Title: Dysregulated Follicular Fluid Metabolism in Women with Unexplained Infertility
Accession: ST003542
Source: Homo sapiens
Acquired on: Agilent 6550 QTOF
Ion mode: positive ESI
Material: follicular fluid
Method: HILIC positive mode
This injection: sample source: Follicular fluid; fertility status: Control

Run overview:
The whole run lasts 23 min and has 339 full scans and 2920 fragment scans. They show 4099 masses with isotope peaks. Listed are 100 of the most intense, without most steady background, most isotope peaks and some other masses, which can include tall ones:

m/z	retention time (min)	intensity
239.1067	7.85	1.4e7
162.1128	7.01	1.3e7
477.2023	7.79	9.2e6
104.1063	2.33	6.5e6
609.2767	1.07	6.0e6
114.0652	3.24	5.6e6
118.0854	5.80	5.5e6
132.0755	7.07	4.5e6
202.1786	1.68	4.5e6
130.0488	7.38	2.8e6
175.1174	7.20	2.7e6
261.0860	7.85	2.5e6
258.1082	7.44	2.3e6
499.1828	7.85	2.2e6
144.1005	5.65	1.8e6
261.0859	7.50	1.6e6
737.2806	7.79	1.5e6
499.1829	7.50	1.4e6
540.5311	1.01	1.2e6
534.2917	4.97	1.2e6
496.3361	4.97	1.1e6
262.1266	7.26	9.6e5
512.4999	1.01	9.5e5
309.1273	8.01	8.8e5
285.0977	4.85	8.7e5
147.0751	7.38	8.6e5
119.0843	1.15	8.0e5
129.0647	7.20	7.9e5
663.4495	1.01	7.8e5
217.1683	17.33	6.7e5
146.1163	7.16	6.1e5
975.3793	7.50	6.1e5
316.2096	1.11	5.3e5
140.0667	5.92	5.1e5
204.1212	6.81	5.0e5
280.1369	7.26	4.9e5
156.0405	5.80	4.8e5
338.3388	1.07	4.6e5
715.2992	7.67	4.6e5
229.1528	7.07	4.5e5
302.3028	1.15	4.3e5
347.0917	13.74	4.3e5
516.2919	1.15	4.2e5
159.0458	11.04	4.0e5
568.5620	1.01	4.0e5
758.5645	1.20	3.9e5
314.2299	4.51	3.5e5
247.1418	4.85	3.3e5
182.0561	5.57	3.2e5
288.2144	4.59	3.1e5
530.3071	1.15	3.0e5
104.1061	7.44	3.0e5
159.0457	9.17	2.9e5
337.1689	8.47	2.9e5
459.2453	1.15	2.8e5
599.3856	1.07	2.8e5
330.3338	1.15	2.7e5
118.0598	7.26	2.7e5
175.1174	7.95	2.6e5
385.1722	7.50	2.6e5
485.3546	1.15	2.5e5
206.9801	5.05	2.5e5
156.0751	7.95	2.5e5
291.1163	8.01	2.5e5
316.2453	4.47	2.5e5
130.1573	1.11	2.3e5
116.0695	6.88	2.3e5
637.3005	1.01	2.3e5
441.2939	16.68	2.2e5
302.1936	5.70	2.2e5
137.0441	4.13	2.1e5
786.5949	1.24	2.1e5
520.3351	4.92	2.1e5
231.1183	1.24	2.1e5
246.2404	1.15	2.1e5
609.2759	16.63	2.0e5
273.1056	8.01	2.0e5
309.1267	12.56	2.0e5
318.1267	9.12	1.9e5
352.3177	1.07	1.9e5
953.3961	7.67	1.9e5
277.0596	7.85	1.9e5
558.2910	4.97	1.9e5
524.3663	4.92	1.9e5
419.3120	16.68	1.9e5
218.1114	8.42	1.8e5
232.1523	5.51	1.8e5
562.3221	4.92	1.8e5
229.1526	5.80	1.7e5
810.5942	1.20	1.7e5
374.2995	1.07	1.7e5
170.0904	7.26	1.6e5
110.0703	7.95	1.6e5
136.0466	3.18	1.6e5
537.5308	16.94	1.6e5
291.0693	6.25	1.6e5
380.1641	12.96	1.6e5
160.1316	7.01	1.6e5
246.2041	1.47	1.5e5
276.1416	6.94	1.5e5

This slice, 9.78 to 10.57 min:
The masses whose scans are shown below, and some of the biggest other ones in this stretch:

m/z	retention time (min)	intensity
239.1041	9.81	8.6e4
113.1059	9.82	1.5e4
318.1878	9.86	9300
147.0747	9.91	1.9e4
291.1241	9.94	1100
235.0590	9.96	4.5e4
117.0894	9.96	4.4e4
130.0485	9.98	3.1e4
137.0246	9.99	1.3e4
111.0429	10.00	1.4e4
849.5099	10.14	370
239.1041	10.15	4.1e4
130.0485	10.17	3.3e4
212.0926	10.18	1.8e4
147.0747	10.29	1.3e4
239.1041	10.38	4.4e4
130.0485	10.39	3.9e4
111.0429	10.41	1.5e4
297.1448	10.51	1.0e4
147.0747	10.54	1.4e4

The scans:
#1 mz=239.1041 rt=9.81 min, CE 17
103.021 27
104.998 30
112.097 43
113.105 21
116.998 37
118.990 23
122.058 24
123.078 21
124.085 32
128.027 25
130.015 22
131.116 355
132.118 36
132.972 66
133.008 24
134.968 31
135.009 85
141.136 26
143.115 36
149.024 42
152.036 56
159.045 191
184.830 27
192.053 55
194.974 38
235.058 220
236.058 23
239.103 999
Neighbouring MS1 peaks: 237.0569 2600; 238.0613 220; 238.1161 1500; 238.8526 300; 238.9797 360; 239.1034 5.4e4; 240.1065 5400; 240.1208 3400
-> [M+H]+ of C8H18N2O4S; probably 4-(2-Hydroxyethyl)-1-piperazineethanesulfonic acid, O=S(=O)(O)CCN1CCN(CCO)CC1 or a near isomer. Confidence 0.75.
Chance of each structure for C8H18N2O4S [M+H]+:
0.47 4-(2-Hydroxyethyl)-1-piperazineethanesulfonic acid, O=S(=O)(O)CCN1CCN(CCO)CC1
0.53 other
Assigned peaks:
103.021 = C4H7OS+
118.990 = C2H3N2O2S+
123.078 = C8H11O+
131.116 = C6H15N2O+
135.009 = C4H7O3S+
152.036 = C4H10NO3S+ loss of C4H9NO
159.045 = C7H11O2S+
239.103 = precursor

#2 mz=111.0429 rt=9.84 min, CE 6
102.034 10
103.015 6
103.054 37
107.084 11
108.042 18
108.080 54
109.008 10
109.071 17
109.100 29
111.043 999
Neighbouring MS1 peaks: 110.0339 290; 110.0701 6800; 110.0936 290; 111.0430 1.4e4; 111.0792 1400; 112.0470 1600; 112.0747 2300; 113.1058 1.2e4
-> Tentative composition C6H7O2+. Possibly formed in the source.

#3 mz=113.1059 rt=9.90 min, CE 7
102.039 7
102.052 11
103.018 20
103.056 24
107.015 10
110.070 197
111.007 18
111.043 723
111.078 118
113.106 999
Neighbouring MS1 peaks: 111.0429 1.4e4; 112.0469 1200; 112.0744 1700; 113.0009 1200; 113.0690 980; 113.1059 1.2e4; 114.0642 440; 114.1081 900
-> Tentative composition C6H13N2+. Possibly formed in the source. Some main peaks are unassigned, so the spectrum may be mixed.

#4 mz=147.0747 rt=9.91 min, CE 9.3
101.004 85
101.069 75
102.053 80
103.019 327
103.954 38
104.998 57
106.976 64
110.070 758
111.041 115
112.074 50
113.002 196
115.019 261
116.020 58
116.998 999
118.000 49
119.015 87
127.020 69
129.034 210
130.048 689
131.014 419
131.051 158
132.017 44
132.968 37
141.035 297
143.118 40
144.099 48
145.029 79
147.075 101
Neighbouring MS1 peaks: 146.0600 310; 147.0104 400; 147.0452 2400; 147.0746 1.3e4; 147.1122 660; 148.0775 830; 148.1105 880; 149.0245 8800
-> Tentative composition C5H11N2O3+. This ion alone may not settle the call. Some main peaks are unassigned, so the spectrum may be mixed.

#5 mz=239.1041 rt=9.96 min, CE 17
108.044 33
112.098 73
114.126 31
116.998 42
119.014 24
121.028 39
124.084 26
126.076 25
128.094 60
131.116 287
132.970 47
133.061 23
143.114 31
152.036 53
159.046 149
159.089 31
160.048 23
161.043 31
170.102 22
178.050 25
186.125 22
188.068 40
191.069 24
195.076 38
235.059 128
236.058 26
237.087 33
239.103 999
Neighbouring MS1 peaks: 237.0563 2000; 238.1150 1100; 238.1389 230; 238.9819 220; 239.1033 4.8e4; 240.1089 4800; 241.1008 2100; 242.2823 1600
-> [M+H]+ of C8H18N2O4S; probably 4-(2-Hydroxyethyl)-1-piperazineethanesulfonic acid, O=S(=O)(O)CCN1CCN(CCO)CC1 or a near isomer. A better scan would help confirm this. Confidence 0.74.
Chance of each structure for C8H18N2O4S [M+H]+:
0.45 4-(2-Hydroxyethyl)-1-piperazineethanesulfonic acid, O=S(=O)(O)CCN1CCN(CCO)CC1
0.55 other
Assigned peaks:
108.044 = C6H6NO+
114.126 = C7H16N+
119.014 = C4H7O2S+
131.116 = C6H15N2O+
152.036 = C4H10NO3S+ loss of C4H9NO
159.046 = C7H11O2S+
239.103 = precursor

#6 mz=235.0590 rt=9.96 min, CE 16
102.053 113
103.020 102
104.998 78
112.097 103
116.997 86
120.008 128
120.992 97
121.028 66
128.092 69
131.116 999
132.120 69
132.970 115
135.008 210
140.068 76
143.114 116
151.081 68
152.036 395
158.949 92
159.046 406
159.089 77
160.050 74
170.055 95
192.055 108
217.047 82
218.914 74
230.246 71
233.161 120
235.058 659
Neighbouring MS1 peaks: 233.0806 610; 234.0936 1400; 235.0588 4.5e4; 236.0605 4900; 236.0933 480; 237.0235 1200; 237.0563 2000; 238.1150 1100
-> Low-mass fragments fit 102.053 C4H8NO2+.

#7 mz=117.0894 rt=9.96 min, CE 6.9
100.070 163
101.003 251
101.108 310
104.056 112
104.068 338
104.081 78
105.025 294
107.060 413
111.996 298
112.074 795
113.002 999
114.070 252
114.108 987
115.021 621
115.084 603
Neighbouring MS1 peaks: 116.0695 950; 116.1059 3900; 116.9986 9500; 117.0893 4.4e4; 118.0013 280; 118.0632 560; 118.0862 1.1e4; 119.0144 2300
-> Low-mass fragments fit 104.081 C3H10N3O+.

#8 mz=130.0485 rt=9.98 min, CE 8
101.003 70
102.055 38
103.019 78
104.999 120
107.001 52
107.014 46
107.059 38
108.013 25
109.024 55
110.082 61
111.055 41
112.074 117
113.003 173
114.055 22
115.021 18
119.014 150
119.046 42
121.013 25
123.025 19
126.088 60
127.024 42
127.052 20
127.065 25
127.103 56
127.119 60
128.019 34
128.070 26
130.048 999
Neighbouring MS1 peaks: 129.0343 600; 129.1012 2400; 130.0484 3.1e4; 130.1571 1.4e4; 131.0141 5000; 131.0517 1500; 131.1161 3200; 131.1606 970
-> Tentative composition C5H8NO3+.

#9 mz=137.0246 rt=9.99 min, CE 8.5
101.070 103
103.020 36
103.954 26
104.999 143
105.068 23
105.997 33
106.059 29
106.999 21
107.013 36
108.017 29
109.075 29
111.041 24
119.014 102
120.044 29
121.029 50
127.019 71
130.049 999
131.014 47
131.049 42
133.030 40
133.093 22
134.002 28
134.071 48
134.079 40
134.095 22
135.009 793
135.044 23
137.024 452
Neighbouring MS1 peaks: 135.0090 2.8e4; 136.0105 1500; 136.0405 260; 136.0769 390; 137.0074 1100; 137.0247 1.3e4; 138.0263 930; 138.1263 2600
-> Neutral losses: H2O to 119.014, CH4O to 104.999.

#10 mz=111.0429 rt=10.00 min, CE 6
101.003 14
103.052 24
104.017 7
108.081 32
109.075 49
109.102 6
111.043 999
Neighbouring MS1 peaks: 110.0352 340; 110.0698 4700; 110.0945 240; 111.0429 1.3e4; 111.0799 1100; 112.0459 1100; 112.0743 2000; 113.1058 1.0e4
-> Unassigned.

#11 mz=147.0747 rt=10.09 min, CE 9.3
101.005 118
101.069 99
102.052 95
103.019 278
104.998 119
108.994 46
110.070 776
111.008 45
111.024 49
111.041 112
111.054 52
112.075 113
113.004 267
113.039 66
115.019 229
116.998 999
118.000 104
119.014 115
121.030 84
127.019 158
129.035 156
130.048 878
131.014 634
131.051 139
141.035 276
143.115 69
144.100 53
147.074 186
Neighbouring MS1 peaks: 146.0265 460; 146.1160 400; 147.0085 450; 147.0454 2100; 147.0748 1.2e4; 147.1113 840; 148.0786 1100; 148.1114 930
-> Tentative composition C5H11N2O3+. The call may need more than this one scan. Some main peaks are unassigned, so the spectrum may be mixed.

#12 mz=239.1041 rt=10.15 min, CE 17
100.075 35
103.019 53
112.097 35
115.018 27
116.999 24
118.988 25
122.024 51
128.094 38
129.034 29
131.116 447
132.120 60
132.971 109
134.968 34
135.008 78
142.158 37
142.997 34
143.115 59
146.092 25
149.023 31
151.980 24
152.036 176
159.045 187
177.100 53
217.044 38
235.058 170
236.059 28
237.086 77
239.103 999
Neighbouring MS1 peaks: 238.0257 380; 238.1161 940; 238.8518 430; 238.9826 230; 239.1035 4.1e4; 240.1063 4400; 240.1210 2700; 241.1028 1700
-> [M+H]+ of C8H18N2O4S; probably 4-(2-Hydroxyethyl)-1-piperazineethanesulfonic acid, O=S(=O)(O)CCN1CCN(CCO)CC1 or a near isomer. A better scan would help confirm this. Confidence 0.74.
Chance of each structure for C8H18N2O4S [M+H]+:
0.45 4-(2-Hydroxyethyl)-1-piperazineethanesulfonic acid, O=S(=O)(O)CCN1CCN(CCO)CC1
0.55 other
Assigned peaks:
100.075 = C5H10NO+
116.999 = C4H5O2S+
131.116 = C6H15N2O+
152.036 = C4H10NO3S+ loss of C4H9NO
159.045 = C7H11O2S+
239.103 = precursor

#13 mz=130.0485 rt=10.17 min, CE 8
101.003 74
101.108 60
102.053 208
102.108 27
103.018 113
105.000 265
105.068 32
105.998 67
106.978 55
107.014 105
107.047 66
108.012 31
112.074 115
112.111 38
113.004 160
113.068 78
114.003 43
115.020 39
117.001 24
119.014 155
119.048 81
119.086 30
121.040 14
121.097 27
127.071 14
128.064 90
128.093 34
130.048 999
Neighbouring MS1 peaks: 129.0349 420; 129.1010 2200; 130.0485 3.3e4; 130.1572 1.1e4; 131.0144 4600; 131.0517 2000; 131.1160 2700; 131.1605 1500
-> Tentative composition C5H8NO3+. A better scan would help confirm this.

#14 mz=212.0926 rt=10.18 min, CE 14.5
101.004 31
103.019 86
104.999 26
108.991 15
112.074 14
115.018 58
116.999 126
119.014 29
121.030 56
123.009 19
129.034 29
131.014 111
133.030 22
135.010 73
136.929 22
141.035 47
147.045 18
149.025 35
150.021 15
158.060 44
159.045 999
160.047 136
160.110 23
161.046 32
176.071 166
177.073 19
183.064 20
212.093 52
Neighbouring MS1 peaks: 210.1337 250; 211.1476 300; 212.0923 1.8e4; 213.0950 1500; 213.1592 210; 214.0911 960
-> Candidate ion formulas, none certain: C7H18NO4S+ 0.34. Neutral losses: 2 H2O to 176.071.

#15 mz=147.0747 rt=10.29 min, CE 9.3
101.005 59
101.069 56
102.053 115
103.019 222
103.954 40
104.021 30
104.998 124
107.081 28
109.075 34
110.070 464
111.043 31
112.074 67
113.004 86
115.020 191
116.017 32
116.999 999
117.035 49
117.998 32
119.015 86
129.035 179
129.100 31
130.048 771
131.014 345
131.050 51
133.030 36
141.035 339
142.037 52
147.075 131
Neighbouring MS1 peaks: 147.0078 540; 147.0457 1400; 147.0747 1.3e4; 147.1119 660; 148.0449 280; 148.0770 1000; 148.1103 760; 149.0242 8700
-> Tentative composition C5H11N2O3+. This ion alone may not settle the call. Some main peaks are unassigned, so the spectrum may be mixed.

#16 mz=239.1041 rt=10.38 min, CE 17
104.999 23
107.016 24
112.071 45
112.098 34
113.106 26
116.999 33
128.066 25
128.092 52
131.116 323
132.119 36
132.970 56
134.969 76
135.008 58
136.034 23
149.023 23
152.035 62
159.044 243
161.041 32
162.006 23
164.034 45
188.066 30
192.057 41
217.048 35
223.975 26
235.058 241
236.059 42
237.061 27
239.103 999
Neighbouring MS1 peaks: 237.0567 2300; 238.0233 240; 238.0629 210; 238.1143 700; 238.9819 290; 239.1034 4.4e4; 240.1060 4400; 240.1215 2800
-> Tentative composition C8H19N2O4S+. The call may need more than this one scan.

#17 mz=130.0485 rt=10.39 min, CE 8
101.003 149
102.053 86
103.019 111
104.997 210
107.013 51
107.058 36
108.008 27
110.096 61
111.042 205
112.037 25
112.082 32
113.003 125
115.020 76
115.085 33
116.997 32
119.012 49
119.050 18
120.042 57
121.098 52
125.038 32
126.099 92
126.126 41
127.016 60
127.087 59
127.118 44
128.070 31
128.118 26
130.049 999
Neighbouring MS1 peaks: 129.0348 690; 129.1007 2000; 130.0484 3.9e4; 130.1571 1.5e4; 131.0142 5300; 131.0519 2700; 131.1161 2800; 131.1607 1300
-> Tentative composition C5H8NO3+. A better scan would help confirm this.

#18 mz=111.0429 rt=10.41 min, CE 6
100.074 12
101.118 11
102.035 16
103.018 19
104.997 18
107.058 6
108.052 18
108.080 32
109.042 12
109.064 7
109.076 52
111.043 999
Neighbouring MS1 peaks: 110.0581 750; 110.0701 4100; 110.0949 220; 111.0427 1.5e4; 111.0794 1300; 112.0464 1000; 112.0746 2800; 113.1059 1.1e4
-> Unassigned.

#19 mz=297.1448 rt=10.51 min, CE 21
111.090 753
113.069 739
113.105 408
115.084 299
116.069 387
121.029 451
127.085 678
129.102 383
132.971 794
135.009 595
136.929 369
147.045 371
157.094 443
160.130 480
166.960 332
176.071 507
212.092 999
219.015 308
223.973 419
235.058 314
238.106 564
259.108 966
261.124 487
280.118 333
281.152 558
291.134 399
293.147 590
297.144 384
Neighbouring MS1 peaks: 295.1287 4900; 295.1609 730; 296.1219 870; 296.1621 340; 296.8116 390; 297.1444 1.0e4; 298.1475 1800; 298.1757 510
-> Neutral losses: NH3 to 280.118, 2 H2O to 261.124. Low-mass fragments fit 129.102 C6H13N2O+, 116.069 C5H10NO2+, 113.069 C5H9N2O+, 111.090 C6H11N2+.

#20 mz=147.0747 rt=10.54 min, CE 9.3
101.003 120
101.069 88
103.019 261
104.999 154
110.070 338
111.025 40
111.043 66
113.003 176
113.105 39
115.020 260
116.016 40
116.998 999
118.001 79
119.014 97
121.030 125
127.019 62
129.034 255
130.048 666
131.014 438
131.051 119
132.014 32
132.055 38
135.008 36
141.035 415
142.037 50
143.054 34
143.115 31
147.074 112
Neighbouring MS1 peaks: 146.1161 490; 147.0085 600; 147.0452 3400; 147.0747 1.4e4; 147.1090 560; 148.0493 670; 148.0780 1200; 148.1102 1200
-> Tentative composition C5H11N2O3+. This ion alone may not settle the call. Some main peaks are unassigned, so the spectrum may be mixed.

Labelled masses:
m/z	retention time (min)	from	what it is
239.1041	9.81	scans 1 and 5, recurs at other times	likely 4-(2-Hydroxyethyl)-1-piperazineethanesulfonic acid or an isomer, C8H18N2O4S [M+H]+, usually a lab contaminant (perhaps background, or a peak's tail)
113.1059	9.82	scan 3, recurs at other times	tentatively C6H13N2+ (the spectrum may be mixed) (perhaps background, or a peak's tail)
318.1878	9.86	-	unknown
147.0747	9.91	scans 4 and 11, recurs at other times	tentatively C5H11N2O3+ (the spectrum may be mixed) (perhaps background, or a peak's tail)
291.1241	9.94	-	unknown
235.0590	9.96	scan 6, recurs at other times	unknown (perhaps background, or a peak's tail)
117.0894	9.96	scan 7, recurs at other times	unknown (perhaps background, or a peak's tail)
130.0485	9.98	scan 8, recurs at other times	tentatively C5H8NO3+ (perhaps background, or a peak's tail)
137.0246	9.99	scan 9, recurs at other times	unknown (perhaps background, or a peak's tail)
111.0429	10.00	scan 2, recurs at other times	tentatively C6H7O2+ (perhaps background, or a peak's tail)
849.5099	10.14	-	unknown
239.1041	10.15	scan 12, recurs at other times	likely 4-(2-Hydroxyethyl)-1-piperazineethanesulfonic acid or an isomer, C8H18N2O4S [M+H]+, usually a lab contaminant (perhaps background, or a peak's tail)
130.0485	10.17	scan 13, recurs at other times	tentatively C5H8NO3+ (perhaps background, or a peak's tail)
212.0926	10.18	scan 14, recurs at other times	unknown (perhaps background, or a peak's tail)
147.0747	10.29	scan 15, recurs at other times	tentatively C5H11N2O3+ (the spectrum may be mixed) (perhaps background, or a peak's tail)
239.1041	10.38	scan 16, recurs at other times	tentatively C8H19N2O4S+ (perhaps background, or a peak's tail)
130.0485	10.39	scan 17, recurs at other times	tentatively C5H8NO3+ (perhaps background, or a peak's tail)
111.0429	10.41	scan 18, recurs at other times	unknown (perhaps background, or a peak's tail)
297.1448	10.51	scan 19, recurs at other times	unknown (perhaps background, or a peak's tail)
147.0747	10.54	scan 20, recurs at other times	tentatively C5H11N2O3+ (the spectrum may be mixed) (perhaps background, or a peak's tail)